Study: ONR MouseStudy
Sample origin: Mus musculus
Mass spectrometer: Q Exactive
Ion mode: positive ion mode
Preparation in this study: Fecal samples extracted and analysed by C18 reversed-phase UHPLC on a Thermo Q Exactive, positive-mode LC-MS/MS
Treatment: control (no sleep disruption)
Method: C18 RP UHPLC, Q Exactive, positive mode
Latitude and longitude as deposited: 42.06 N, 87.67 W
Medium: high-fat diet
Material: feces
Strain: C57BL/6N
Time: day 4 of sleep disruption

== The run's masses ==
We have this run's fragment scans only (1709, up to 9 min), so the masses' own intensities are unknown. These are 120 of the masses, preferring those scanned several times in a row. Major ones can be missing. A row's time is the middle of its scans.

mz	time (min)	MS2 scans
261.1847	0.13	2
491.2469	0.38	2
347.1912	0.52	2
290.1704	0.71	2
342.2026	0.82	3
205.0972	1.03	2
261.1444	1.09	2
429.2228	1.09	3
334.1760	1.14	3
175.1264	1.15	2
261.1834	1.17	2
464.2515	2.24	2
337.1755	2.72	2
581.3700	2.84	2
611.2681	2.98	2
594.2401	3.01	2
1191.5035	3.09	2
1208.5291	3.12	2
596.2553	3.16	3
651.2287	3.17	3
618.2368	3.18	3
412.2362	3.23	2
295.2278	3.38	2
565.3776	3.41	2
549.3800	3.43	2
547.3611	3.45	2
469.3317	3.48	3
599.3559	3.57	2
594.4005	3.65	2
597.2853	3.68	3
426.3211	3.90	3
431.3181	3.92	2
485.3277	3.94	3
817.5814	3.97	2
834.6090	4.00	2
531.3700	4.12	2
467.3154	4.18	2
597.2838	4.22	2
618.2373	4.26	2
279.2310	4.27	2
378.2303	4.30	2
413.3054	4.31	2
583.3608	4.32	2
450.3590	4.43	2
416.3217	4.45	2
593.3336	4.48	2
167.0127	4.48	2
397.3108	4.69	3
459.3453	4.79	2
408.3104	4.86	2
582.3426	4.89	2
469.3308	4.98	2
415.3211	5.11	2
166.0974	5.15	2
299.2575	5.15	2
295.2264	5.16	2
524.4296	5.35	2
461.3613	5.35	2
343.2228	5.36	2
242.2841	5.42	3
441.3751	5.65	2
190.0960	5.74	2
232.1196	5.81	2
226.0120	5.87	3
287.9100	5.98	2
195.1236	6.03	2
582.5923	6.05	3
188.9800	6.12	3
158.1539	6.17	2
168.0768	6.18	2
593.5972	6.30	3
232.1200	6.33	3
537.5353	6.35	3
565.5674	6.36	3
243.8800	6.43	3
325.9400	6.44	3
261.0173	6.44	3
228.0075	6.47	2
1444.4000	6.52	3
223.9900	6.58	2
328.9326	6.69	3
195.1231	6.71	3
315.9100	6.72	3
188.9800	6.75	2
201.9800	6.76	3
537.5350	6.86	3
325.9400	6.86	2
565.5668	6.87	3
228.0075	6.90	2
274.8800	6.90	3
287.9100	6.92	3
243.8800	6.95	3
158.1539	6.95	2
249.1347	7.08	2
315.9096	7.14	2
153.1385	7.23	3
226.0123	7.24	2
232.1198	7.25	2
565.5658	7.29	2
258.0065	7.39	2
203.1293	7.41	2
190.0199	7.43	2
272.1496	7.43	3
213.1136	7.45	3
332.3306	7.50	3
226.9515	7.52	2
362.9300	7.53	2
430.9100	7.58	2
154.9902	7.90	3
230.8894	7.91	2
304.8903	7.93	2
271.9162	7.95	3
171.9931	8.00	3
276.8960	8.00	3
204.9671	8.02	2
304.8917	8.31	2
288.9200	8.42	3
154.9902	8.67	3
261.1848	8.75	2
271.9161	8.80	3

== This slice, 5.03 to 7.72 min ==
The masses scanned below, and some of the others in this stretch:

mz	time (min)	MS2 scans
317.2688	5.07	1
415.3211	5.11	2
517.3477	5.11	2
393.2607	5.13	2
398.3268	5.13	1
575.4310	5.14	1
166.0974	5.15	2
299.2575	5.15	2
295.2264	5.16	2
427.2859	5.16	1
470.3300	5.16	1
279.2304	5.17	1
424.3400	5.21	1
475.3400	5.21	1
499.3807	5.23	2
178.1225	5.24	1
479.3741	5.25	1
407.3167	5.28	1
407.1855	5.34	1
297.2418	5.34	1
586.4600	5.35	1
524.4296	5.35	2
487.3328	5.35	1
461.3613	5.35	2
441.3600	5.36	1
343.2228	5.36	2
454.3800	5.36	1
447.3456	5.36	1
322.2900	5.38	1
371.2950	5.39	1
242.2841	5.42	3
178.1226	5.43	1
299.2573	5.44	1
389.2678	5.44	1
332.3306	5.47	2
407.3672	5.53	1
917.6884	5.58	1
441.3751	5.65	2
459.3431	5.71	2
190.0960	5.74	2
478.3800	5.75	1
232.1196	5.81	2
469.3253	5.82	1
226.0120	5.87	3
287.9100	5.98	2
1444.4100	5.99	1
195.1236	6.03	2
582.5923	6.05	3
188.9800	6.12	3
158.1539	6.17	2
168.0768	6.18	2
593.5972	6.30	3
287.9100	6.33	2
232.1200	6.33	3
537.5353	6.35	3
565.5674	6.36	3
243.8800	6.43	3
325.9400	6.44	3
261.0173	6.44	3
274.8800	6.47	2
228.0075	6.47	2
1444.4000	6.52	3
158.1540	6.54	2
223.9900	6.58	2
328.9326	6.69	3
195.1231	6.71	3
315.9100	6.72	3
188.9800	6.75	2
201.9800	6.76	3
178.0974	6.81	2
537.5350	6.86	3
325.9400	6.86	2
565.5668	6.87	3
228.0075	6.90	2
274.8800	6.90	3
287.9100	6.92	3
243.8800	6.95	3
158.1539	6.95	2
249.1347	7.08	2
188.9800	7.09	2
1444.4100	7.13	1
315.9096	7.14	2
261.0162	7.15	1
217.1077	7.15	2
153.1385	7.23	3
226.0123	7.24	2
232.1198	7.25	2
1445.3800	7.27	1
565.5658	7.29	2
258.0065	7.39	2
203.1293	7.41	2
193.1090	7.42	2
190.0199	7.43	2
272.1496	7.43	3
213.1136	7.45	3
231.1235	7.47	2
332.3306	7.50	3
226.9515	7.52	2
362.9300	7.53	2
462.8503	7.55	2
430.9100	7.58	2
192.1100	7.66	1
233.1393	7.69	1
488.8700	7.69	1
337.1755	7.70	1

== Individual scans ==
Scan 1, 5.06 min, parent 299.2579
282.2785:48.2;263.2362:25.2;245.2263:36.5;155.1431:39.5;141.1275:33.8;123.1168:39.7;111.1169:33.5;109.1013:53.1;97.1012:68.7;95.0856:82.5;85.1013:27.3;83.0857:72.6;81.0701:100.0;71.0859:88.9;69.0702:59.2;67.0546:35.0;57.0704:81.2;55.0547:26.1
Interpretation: Composition C18H35O3+; not identified further. Class: Fatty Acyls. May be an in-source fragment.
Peaks:
  55.0547: C4H7+
  57.0704: C4H9+
  67.0546: C5H7+
  69.0702: C5H9+
  71.0859: C5H11+
  81.0701: C6H9+
  83.0857: C6H11+
  85.1013: C6H13+
  95.0856: C7H11+
  97.1012: C7H13+
  109.1013: C8H13+
  111.1169: C8H15+
  123.1168: C9H15+
  141.1275: C9H17O+
  155.1431: C10H19O+
  245.2263: C18H29+ (loss of 3 H2O)
  263.2362: C18H31O+ (loss of 2 H2O)

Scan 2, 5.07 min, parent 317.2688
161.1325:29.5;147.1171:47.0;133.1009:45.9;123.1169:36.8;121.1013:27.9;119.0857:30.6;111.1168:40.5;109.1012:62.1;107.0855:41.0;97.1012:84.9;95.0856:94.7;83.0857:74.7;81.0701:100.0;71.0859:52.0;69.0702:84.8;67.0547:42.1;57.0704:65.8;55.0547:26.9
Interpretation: Formula C18H36O4, ion [M+H]+. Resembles 9,10-Dihydroxystearic acid (OC(CCCCCCCC)C(O)CCCCCCCC(=O)O) but not peak for peak; possibly an isomer. Branching and double-bond position are not determined by this spectrum.
Peaks:
  55.0547: C4H7+
  57.0704: C4H9+
  67.0547: C5H7+
  69.0702: C5H9+
  71.0859: C5H11+
  81.0701: C6H9+
  83.0857: C6H11+
  95.0856: C7H11+
  97.1012: C7H13+
  109.1012: C8H13+

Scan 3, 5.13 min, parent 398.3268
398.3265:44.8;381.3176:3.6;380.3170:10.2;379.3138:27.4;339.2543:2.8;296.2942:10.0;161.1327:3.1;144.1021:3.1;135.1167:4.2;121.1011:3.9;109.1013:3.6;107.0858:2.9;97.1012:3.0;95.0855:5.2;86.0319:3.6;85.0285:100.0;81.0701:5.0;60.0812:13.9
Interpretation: CAR 16:1, C23H43NO4, [M+H]+; acylcarnitine by its class-specific fragments. The chain is known only by its carbons and double bonds.
Peaks:
  60.0812: C3H10N+
  81.0701: C6H9+
  85.0285: C4H5O2+
  95.0855: C7H11+
  135.1167: C10H15+
  296.2942: C19H38NO+
  398.3265: C23H44NO4+ (precursor)

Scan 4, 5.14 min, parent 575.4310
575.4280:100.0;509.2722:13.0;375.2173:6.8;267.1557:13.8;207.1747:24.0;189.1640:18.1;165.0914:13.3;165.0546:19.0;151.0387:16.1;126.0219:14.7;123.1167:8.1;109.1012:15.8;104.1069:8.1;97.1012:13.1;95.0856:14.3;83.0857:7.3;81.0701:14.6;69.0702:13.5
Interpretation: Small ions: 123.1167 C9H15+, 109.1012 C8H13+, 104.1069 C5H14NO+, 97.1012 C7H13+, 95.0856 C7H11+, 83.0857 C6H11+, 81.0701 C6H9+, 69.0702 C5H9+. Possible markers: 104.1069 (choline). No formula scored well. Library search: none.

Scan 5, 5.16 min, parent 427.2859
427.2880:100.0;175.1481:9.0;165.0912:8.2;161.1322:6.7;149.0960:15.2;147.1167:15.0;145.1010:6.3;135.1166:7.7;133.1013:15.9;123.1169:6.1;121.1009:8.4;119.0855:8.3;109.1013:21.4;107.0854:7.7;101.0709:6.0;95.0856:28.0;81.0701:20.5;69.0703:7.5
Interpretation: Small ions: 161.1322 C12H17+, 147.1167 C11H15+, 145.1010 C11H13+, 135.1166 C10H15+, 133.1013 C10H13+, 123.1169 C9H15+, 121.1009 C9H13+, 119.0855 C9H11+, 109.1013 C8H13+, 107.0854 C8H11+, 101.0709 C4H9N2O+, 95.0856 C7H11+, 81.0701 C6H9+, 69.0703 C5H9+. No formula scored well. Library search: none.

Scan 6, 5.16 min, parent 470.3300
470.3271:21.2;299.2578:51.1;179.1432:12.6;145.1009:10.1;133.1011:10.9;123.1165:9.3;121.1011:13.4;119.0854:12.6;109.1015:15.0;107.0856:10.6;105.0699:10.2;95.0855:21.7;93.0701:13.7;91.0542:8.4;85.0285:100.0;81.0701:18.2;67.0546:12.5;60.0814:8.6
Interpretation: Ion formula probably C29H44NO4+. Class: Fatty Acyls.
Peaks:
  60.0814: C3H10N+
  67.0546: C5H7+
  81.0701: C6H9+
  85.0285: C4H5O2+
  91.0542: C7H7+
  93.0701: C7H9+
  95.0855: C7H11+
  105.0699: C8H9+
  107.0856: C8H11+
  109.1015: C8H13+
  119.0854: C9H11+
  121.1011: C9H13+
  123.1165: C9H15+
  133.1011: C10H13+
  145.1009: C11H13+
  179.1432: C12H19O+
  299.2578: C18H35O3+
  470.3271: C29H44NO4+ (precursor)

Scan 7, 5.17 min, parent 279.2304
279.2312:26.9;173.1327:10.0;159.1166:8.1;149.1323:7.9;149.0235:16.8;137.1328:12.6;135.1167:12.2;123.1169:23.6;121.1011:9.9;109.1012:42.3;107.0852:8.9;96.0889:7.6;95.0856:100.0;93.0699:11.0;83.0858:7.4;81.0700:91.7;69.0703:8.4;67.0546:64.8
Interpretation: Composition C18H31O2+; not identified further. Class: Fatty Acyls.
Peaks:
  67.0546: C5H7+
  69.0703: C5H9+
  81.0700: C6H9+
  83.0858: C6H11+
  93.0699: C7H9+
  95.0856: C7H11+
  107.0852: C8H11+
  109.1012: C8H13+
  121.1011: C9H13+
  123.1169: C9H15+
  135.1167: C10H15+
  137.1328: C10H17+
  149.1323: C11H17+
  279.2312: C18H31O2+ (precursor)

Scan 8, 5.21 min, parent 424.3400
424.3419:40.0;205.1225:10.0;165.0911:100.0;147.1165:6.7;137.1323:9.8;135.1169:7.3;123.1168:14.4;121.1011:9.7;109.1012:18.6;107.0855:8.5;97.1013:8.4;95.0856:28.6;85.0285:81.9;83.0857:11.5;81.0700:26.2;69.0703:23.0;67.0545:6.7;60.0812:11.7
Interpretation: Composition C25H46NO4+; not identified further. Class: Fatty Acyls.
Peaks:
  60.0812: C3H10N+
  67.0545: C5H7+
  69.0703: C5H9+
  81.0700: C6H9+
  83.0857: C6H11+
  85.0285: C4H5O2+
  95.0856: C7H11+
  97.1013: C7H13+
  107.0855: C8H11+
  109.1012: C8H13+
  121.1011: C9H13+
  123.1168: C9H15+
  135.1169: C10H15+
  137.1323: C10H17+
  147.1165: C11H15+
  165.0911: C10H13O2+
  205.1225: C13H17O2+
  424.3419: C25H46NO4+ (precursor)

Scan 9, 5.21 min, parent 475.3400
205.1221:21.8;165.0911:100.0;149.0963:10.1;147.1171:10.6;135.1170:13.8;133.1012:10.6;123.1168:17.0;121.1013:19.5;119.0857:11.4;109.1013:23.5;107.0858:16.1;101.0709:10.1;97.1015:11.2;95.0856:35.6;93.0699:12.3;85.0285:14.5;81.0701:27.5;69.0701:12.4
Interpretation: Composition C29H47O5+; not identified further. Class: Prenol lipids.
Peaks:
  69.0701: C5H9+
  81.0701: C6H9+
  85.0285: C4H5O2+
  93.0699: C7H9+
  95.0856: C7H11+
  97.1015: C7H13+
  107.0858: C8H11+
  109.1013: C8H13+
  119.0857: C9H11+
  121.1013: C9H13+
  123.1168: C9H15+
  133.1012: C10H13+
  135.1170: C10H15+
  147.1171: C11H15+
  149.0963: C10H13O+
  165.0911: C10H13O2+
  205.1221: C13H17O2+

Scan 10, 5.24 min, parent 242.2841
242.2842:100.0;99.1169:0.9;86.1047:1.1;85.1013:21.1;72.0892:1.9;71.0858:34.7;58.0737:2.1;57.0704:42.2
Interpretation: Composition C16H36N+; not identified further. Class: Organonitrogen compounds.
Peaks:
  57.0704: C4H9+
  71.0858: C5H11+
  85.1013: C6H13+
  242.2842: C16H36N+ (precursor)

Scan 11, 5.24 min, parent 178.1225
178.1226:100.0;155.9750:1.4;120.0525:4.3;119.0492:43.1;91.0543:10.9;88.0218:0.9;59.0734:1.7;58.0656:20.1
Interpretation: Composition C11H16NO+; not identified further.
Possible structures for C11H16NO [M]+ (probability):
  (3-formylphenyl)methyl-trimethylazanium, C[N+](C)(C)Cc1cccc(C=O)c1, p=34%
  (2-formylphenyl)methyl-trimethylazanium, C[N+](C)(C)Cc1ccccc1C=O, p=27%
  trimethyl(phenacyl)azanium, C[N+](C)(C)CC(=O)c1ccccc1, p=16%
  (4-formylphenyl)methyl-trimethylazanium, C[N+](C)(C)Cc1ccc(C=O)cc1, p=4%
  none of these, p=19%
Peaks:
  58.0656: C3H8N+
  91.0543: C7H7+ (loss of C4H9NO)
  119.0492: C8H7O+ (loss of C3H9N)
  178.1226: C11H16NO+ (precursor)

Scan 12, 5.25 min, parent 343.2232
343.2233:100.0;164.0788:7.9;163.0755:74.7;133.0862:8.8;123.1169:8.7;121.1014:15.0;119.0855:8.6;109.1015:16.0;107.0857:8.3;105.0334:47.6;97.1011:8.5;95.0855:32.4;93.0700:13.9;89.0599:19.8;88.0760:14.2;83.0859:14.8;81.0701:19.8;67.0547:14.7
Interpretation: Small ions: 123.1169 C9H15+, 121.1014 C9H13+, 119.0855 C9H11+, 109.1015 C8H13+, 107.0857 C8H11+, 97.1011 C7H13+, 95.0855 C7H11+, 93.0700 C7H9+, 89.0599 C4H9O2+, 88.0760 C4H10NO+, 83.0859 C6H11+, 81.0701 C6H9+, 67.0547 C5H7+. Possible markers: 89.0599 (polyethylene glycol unit). Ranked ion formulas (unconfirmed): C17H31N2O5+, score 0.44. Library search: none.

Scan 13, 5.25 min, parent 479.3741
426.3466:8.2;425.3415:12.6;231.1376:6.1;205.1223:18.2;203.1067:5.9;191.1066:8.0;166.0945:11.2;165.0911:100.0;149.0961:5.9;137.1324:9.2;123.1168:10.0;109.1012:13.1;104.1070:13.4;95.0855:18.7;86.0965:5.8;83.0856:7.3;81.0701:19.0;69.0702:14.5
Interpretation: [M+H]+ of C29H50O5; a weak lead is Cc1c(C)c2c(c(C)c1O)CCC(C)(CCCC(C)CCCC(C)(O)CCC(O)C(C)(C)O)O2 or something close to it. Class: Prenol lipids.
Possible structures for C29H50O5 [M+H]+ (probability):
  Cc1c(C)c2c(c(C)c1O)CCC(C)(CCCC(C)CCCC(C)(O)CCC(O)C(C)(C)O)O2, p=11%
  CCC(O)C(O)CCC(C)(O)CCCC(C)CCCC1(C)CCc2c(C)c(O)c(C)c(C)c2O1, p=6%
  Cc1c(C)c2c(c(C)c1O)CCC(C)(CCCC(CO)CCCC(CO)CCCC(C)CO)O2, p=4%
  none of these, p=79%
Peaks:
  69.0702: C5H9+
  81.0701: C6H9+
  83.0856: C6H11+
  95.0855: C7H11+
  109.1012: C8H13+
  123.1168: C9H15+
  137.1324: C10H17+
  149.0961: C10H13O+
  165.0911: C10H13O2+
  191.1066: C12H15O2+
  203.1067: C13H15O2+
  205.1223: C13H17O2+
  231.1376: C15H19O2+
  425.3415: C29H45O2+ (loss of 3 H2O)

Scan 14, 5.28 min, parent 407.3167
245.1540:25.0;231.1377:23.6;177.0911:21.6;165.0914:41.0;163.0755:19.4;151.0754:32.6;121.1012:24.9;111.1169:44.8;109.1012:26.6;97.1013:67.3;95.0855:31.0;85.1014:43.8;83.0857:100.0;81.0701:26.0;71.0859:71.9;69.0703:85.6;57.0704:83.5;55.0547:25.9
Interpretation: Ion formula probably C25H43O4+.
Peaks:
  55.0547: C4H7+
  57.0704: C4H9+
  69.0703: C5H9+
  71.0859: C5H11+
  81.0701: C6H9+
  83.0857: C6H11+
  85.1014: C6H13+
  95.0855: C7H11+
  97.1013: C7H13+
  109.1012: C8H13+
  111.1169: C8H15+
  121.1012: C9H13+
  151.0754: C9H11O2+
  163.0755: C10H11O2+
  165.0914: C10H13O2+
  177.0911: C11H13O2+

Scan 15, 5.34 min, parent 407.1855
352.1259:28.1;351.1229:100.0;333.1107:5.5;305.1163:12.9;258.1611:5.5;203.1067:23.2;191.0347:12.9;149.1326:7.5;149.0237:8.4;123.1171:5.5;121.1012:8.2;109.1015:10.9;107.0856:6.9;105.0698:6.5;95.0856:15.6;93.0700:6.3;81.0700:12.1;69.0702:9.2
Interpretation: Ion formula probably C25H27O5+.
Peaks:
  69.0702: C5H9+
  81.0700: C6H9+
  93.0700: C7H9+
  95.0856: C7H11+
  105.0698: C8H9+
  107.0856: C8H11+
  109.1015: C8H13+
  121.1012: C9H13+
  123.1171: C9H15+
  149.0237: C8H5O3+
  149.1326: C11H17+
  191.0347: C10H7O4+
  203.1067: C13H15O2+
  305.1163: C20H17O3+
  333.1107: C21H17O4+ (loss of C4H10O)
  351.1229: C21H19O5+ (loss of C4H8)

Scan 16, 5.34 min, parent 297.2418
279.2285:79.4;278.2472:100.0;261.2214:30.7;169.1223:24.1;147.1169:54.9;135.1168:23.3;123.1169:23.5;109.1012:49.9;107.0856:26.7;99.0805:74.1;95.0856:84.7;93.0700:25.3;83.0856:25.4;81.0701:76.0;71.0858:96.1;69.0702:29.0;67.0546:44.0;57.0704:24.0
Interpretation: Composition C18H33O3+; not identified further.
Peaks:
  57.0704: C4H9+
  67.0546: C5H7+
  69.0702: C5H9+
  71.0858: C5H11+
  81.0701: C6H9+
  83.0856: C6H11+
  93.0700: C7H9+
  95.0856: C7H11+
  99.0805: C6H11O+
  107.0856: C8H11+
  109.1012: C8H13+
  123.1169: C9H15+
  135.1168: C10H15+
  147.1169: C11H15+
  169.1223: C10H17O2+
  261.2214: C18H29O+ (loss of 2 H2O)

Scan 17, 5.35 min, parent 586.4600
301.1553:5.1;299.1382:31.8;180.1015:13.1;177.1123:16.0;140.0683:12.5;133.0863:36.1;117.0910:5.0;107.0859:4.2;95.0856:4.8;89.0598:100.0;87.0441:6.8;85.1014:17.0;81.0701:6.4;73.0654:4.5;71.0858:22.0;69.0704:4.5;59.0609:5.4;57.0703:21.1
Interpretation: Small ions: 89.0598 C4H9O2+, 87.0441 C4H7O2+, 85.1014 C6H13+, 81.0701 C6H9+, 71.0858 C5H11+, 59.0609 C2H7N2+, 57.0703 C4H9+. Possible markers: 89.0598 (polyethylene glycol unit). No formula scored well. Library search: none.

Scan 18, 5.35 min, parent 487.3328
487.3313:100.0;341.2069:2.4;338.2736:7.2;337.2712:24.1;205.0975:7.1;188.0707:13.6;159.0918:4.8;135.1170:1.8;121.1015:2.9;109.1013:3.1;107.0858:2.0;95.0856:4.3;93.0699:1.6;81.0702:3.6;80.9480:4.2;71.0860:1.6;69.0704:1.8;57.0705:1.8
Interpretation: Small ions: 135.1170 C10H15+, 121.1015 C9H13+, 109.1013 C8H13+, 107.0858 C8H11+, 95.0856 C7H11+, 93.0699 C7H9+, 81.0702 C6H9+, 71.0860 C5H11+, 69.0704 C5H9+, 57.0705 C4H9+. No formula scored well. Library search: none.

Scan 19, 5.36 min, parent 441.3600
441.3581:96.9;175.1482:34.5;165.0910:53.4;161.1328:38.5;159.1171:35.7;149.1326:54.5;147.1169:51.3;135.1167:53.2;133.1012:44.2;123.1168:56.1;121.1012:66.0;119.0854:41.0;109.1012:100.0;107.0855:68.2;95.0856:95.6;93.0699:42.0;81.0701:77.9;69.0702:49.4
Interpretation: Small ions: 161.1328 C12H17+, 159.1171 C12H15+, 149.1326 C11H17+, 147.1169 C11H15+, 135.1167 C10H15+, 133.1012 C10H13+, 123.1168 C9H15+, 121.1012 C9H13+, 119.0854 C9H11+, 109.1012 C8H13+, 107.0855 C8H11+, 95.0856 C7H11+, 93.0699 C7H9+, 81.0701 C6H9+, 69.0702 C5H9+. Ranked ion formulas (unconfirmed): C26H49O5+, score 0.33. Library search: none.

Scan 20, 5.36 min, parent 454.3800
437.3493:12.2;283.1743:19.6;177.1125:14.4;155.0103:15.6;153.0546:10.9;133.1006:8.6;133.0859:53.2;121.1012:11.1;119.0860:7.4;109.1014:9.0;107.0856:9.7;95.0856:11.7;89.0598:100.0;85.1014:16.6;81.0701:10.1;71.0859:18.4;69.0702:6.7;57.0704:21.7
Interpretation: Small ions: 121.1012 C9H13+, 119.0860 C9H11+, 109.1014 C8H13+, 107.0856 C8H11+, 95.0856 C7H11+, 89.0598 C4H9O2+, 85.1014 C6H13+, 81.0701 C6H9+, 71.0859 C5H11+, 69.0702 C5H9+, 57.0704 C4H9+. Possible markers: 89.0598 (polyethylene glycol unit). No formula scored well. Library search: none.

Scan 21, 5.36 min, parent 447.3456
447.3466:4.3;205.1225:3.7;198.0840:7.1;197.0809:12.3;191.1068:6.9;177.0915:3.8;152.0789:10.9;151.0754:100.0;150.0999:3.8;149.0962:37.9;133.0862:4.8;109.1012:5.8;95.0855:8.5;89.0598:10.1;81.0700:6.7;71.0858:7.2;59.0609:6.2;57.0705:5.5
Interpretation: Composition C28H47O4+; not identified further.
Possible structures for C28H46O4 [M+H]+ (probability):
  13'-Carboxy-gamma-tocopherol, Cc1c(O)cc2c(c1C)OC(C)(CCCC(C)CCCC(C)CCCC(C)C(=O)O)CC2, p=45%
  COc1cc(C)c2c(c1)CCC(C)(CCCC(C)CCCC(C)CCCC(C)C(=O)O)O2, p=5%
  none of these, p=50%
Peaks:
  57.0705: C4H9+
  71.0858: C5H11+
  81.0700: C6H9+
  95.0855: C7H11+
  109.1012: C8H13+
  149.0962: C10H13O+
  151.0754: C9H11O2+
  191.1068: C12H15O2+
  197.0809: C10H13O4+
  447.3466: C28H47O4+ (precursor)

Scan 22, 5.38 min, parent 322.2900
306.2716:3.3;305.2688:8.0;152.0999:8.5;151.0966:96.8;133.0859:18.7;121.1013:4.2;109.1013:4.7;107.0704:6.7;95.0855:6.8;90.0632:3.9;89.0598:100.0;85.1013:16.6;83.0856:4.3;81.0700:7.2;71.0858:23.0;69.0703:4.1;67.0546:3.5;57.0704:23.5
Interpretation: Small ions: 107.0704 C4H11O3+, 95.0855 C7H11+, 89.0598 C4H9O2+, 85.1013 C6H13+, 81.0700 C6H9+, 71.0858 C5H11+, 57.0704 C4H9+. Possible markers: 89.0598 (polyethylene glycol unit). No formula scored well. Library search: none.

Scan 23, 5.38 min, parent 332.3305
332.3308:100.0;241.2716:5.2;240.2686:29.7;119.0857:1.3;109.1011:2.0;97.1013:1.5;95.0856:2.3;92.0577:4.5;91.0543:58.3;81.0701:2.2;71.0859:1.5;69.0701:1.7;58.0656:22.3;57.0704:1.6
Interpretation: [M]+ of C23H42N; probably Benzyl-dimethyl-tetradecylammonium, CCCCCCCCCCCCCC[N+](C)(C)Cc1ccccc1 or a near isomer. Class: Benzene and substituted derivatives.
Peaks:
  58.0656: C3H8N+
  91.0543: C7H7+
  240.2686: C16H34N+ (loss of C7H8)
  332.3308: C23H42N+ (precursor)

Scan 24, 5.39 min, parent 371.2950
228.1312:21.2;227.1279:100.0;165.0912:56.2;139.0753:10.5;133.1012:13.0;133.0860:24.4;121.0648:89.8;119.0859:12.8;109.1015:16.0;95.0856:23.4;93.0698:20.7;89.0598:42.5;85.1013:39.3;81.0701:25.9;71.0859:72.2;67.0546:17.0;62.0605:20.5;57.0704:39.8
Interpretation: Small ions: 133.1012 C10H13+, 119.0859 C9H11+, 109.1015 C8H13+, 95.0856 C7H11+, 93.0698 C7H9+, 89.0598 C4H9O2+, 85.1013 C6H13+, 81.0701 C6H9+, 71.0859 C5H11+, 67.0546 C5H7+, 62.0605 C2H8NO+, 57.0704 C4H9+. Possible markers: 89.0598 (polyethylene glycol unit). No formula scored well. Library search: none.

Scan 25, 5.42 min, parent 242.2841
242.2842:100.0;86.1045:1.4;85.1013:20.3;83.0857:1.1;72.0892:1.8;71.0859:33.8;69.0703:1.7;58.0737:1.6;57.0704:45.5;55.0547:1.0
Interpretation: Composition C16H36N+; not identified further. Class: Organonitrogen compounds.
Peaks:
  57.0704: C4H9+
  71.0859: C5H11+
  85.1013: C6H13+
  242.2842: C16H36N+ (precursor)

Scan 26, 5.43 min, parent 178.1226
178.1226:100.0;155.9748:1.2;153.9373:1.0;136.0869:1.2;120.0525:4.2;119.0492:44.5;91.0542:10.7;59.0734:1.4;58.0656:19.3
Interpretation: Composition C11H16NO+; not identified further.
Possible structures for C11H16NO [M]+ (probability):
  (3-formylphenyl)methyl-trimethylazanium, C[N+](C)(C)Cc1cccc(C=O)c1, p=34%
  (2-formylphenyl)methyl-trimethylazanium, C[N+](C)(C)Cc1ccccc1C=O, p=27%
  trimethyl(phenacyl)azanium, C[N+](C)(C)CC(=O)c1ccccc1, p=16%
  (4-formylphenyl)methyl-trimethylazanium, C[N+](C)(C)Cc1ccc(C=O)cc1, p=4%
  none of these, p=19%
Peaks:
  58.0656: C3H8N+
  91.0542: C7H7+ (loss of C4H9NO)
  119.0492: C8H7O+ (loss of C3H9N)
  178.1226: C11H16NO+ (precursor)

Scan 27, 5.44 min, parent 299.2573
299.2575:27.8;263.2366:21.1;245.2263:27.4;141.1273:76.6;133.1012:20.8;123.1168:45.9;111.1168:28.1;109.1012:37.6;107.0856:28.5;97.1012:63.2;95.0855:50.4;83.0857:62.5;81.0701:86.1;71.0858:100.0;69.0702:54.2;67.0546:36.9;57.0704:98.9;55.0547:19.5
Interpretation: Composition C18H35O3+; not identified further. Class: Fatty Acyls.
Peaks:
  55.0547: C4H7+
  57.0704: C4H9+
  67.0546: C5H7+
  69.0702: C5H9+
  71.0858: C5H11+
  81.0701: C6H9+
  83.0857: C6H11+
  95.0855: C7H11+
  97.1012: C7H13+
  107.0856: C8H11+
  109.1012: C8H13+
  111.1168: C8H15+
  123.1168: C9H15+
  133.1012: C10H13+
  141.1273: C9H17O+
  245.2263: C18H29+ (loss of 3 H2O)
  263.2366: C18H31O+ (loss of 2 H2O)
  299.2575: C18H35O3+ (precursor)

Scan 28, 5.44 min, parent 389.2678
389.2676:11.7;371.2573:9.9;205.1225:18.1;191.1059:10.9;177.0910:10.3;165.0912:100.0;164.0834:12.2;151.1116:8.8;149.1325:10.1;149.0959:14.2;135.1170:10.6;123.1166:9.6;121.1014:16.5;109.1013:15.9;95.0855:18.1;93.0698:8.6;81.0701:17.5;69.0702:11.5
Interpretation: Composition C24H37O4+; not identified further.
Peaks:
  69.0702: C5H9+
  81.0701: C6H9+
  93.0698: C7H9+
  95.0855: C7H11+
  109.1013: C8H13+
  121.1014: C9H13+
  123.1166: C9H15+
  135.1170: C10H15+
  149.0959: C10H13O+
  149.1325: C11H17+
  151.1116: C10H15O+
  164.0834: C10H12O2+•
  165.0912: C10H13O2+
  177.0910: C11H13O2+
  191.1059: C12H15O2+
  205.1225: C13H17O2+
  371.2573: C24H35O3+ (loss of H2O)
  389.2676: C24H37O4+ (precursor)

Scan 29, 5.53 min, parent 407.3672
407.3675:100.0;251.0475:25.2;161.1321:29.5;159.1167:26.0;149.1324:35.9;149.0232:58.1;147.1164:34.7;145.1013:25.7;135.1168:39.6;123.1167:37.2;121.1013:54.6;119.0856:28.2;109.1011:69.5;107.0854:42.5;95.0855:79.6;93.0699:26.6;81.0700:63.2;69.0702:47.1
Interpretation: Composition C30H47+; not identified further.
Peaks:
  69.0702: C5H9+
  81.0700: C6H9+
  93.0699: C7H9+
  95.0855: C7H11+
  107.0854: C8H11+
  109.1011: C8H13+
  119.0856: C9H11+
  121.1013: C9H13+
  123.1167: C9H15+
  135.1168: C10H15+
  145.1013: C11H13+
  147.1164: C11H15+
  149.1324: C11H17+
  159.1167: C12H15+
  161.1321: C12H17+
  407.3675: C30H47+ (precursor)

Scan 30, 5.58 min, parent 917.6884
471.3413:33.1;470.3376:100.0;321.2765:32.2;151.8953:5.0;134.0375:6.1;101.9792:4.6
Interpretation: Ion formula probably C58H93O8+. This ion alone may not settle the call.
Peaks:
  321.2765: C21H37O2+
  470.3376: C30H46O4+•

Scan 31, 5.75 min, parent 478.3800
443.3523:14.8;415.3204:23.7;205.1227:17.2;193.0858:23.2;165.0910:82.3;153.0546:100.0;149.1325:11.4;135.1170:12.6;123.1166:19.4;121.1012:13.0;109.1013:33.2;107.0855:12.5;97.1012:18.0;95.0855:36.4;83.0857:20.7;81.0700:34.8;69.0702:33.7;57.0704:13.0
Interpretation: Small ions: 149.1325 C11H17+, 135.1170 C10H15+, 123.1166 C9H15+, 121.1012 C9H13+, 109.1013 C8H13+, 107.0855 C8H11+, 97.1012 C7H13+, 95.0855 C7H11+, 83.0857 C6H11+, 81.0700 C6H9+, 69.0702 C5H9+, 57.0704 C4H9+. No formula scored well. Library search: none.

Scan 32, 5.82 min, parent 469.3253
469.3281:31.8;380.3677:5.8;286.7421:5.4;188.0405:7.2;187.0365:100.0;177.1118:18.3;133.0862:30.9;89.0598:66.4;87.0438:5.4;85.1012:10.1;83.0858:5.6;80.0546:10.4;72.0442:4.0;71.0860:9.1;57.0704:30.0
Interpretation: Ion formula probably C28H46NaO4+. This ion alone may not settle the call.
Peaks:
  57.0704: C4H9+
  71.0860: C5H11+
  83.0858: C6H11+
  85.1012: C6H13+
  87.0438: C4H7O2+
  187.0365: C9H8NaO3+
  469.3281: C28H46NaO4+ (precursor)

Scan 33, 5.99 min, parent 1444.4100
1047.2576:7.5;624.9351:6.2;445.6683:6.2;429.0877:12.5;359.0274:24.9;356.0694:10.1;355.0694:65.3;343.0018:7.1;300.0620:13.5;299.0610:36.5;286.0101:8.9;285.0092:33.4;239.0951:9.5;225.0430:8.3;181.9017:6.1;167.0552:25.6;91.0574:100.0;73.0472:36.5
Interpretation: Likely siloxane background ion.

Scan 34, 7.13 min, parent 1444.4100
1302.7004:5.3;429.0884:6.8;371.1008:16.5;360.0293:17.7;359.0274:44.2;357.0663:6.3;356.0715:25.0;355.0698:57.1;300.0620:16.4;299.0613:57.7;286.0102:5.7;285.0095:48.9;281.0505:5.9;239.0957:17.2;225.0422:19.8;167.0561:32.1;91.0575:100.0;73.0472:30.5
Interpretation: Likely siloxane background ion.

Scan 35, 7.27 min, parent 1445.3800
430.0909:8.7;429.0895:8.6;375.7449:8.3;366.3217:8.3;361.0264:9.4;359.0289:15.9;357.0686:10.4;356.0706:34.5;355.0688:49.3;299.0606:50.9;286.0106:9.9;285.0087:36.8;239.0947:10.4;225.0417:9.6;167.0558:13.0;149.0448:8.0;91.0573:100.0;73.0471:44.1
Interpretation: Likely siloxane background ion.

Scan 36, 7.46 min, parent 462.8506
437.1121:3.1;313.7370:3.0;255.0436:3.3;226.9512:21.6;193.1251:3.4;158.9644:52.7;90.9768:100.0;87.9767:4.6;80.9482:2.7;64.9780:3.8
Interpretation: Likely salt cluster ion: C4H8O10Cl2Na6K+.

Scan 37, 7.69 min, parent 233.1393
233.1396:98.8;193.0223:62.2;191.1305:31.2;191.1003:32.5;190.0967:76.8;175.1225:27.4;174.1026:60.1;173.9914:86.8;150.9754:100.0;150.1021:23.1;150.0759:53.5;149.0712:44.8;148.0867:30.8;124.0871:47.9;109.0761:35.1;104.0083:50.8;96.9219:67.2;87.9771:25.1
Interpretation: Ion formula probably C12H17N4O+. This ion alone may not settle the call.

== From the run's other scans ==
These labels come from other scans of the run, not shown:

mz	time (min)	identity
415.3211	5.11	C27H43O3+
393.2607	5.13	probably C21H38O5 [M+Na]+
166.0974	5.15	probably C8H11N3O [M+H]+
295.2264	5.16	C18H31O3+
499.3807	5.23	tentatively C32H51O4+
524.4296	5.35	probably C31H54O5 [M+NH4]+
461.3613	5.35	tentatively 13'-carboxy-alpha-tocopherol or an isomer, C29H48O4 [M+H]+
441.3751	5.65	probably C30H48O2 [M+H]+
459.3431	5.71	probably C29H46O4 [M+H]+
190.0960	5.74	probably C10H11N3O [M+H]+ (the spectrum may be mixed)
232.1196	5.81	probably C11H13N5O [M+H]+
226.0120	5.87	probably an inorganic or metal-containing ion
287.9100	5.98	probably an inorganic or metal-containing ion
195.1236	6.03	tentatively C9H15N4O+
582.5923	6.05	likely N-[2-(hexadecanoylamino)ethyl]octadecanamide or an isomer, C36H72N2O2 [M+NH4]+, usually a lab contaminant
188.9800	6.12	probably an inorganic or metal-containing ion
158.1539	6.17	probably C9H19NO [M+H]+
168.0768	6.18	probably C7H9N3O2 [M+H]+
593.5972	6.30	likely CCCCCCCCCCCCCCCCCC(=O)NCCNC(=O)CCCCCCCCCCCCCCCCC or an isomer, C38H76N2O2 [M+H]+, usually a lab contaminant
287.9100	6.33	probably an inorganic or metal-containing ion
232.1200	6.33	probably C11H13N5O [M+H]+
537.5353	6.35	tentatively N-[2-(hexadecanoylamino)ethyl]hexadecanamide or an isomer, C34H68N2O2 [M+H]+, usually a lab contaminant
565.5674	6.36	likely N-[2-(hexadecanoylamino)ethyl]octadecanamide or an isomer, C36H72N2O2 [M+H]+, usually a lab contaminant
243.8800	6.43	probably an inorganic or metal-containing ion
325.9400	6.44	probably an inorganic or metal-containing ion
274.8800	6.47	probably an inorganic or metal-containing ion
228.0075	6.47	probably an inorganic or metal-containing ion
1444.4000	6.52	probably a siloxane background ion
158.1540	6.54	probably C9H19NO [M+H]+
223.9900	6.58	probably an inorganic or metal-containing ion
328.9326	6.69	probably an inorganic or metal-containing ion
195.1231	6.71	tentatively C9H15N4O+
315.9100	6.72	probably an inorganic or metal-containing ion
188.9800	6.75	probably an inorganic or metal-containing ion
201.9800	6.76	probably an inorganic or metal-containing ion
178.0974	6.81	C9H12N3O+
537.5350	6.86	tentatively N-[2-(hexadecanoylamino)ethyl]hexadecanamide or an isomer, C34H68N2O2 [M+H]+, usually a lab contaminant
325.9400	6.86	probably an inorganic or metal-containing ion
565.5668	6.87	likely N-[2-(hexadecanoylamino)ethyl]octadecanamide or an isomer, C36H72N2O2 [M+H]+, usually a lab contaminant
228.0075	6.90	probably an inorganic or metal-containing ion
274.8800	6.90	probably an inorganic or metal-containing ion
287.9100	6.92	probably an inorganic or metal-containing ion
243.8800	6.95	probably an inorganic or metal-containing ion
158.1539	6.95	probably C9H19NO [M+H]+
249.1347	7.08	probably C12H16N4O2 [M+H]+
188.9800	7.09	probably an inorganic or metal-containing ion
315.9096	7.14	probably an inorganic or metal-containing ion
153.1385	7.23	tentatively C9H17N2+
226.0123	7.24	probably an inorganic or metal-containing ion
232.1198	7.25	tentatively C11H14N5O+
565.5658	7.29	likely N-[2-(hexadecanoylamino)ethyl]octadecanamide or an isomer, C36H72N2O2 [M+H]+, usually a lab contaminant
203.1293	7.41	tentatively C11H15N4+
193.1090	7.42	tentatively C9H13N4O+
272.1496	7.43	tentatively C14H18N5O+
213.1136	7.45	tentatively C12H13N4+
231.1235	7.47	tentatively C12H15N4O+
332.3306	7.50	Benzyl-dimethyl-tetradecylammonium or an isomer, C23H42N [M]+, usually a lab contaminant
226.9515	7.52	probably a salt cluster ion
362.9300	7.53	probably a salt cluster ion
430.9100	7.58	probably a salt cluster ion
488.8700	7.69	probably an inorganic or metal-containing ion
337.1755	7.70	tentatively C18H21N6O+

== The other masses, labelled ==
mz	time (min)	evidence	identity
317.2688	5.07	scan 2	tentatively 9,10-Dihydroxystearic acid or an isomer, C18H36O4 [M+H]+
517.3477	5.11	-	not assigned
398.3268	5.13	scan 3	CAR 16:1, C23H43NO4 [M+H]+
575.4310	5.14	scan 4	not assigned
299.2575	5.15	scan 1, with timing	probably [M+H-H2O]+ of the molecule that gives 317.2688 (tentatively 9,10-Dihydroxystearic acid or an isomer)
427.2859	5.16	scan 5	not assigned
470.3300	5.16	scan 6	tentatively C29H44NO4+
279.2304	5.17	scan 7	C18H31O2+
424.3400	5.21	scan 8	C25H46NO4+
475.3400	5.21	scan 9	C29H47O5+
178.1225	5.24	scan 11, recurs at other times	C11H16NO+ (perhaps background, or a peak's tail)
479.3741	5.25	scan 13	tentatively Cc1c(C)c2c(c(C)c1O)CCC(C)(CCCC(C)CCCC(C)(O)CCC(O)C(C)(C)O)O2 or an isomer, C29H50O5 [M+H]+
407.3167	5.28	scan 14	tentatively C25H43O4+
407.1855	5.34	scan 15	tentatively C25H27O5+
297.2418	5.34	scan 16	C18H33O3+
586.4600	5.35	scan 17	not assigned
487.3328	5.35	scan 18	not assigned
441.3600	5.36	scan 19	not assigned
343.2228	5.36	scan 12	not assigned
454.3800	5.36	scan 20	not assigned
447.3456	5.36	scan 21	C28H47O4+
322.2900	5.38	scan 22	not assigned
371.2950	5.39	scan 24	not assigned
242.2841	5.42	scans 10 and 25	C16H36N+
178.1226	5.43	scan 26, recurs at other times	C11H16NO+ (perhaps background, or a peak's tail)
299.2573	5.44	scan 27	C18H35O3+
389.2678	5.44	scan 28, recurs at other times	C24H37O4+ (perhaps background, or a peak's tail)
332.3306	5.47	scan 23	likely Benzyl-dimethyl-tetradecylammonium or an isomer, C23H42N [M]+, usually a lab contaminant
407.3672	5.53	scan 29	C30H47+
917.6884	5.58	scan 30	tentatively C58H93O8+
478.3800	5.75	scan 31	not assigned
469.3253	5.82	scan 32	tentatively C28H46NaO4+
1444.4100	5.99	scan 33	probably a siloxane background ion
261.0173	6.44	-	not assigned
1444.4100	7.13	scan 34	probably a siloxane background ion
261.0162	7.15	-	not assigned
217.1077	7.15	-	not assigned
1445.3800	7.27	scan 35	probably a siloxane background ion
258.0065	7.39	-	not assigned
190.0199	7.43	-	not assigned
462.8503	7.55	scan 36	probably a salt cluster ion
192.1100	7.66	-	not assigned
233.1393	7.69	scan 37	tentatively C12H17N4O+

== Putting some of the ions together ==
- At 5.07 min, 2 masses probably come from one molecule, tentatively 9,10-Dihydroxystearic acid or an isomer (C18H36O4): 317.2688 [M+H]+ and 299.2575 [M+H-H2O]+.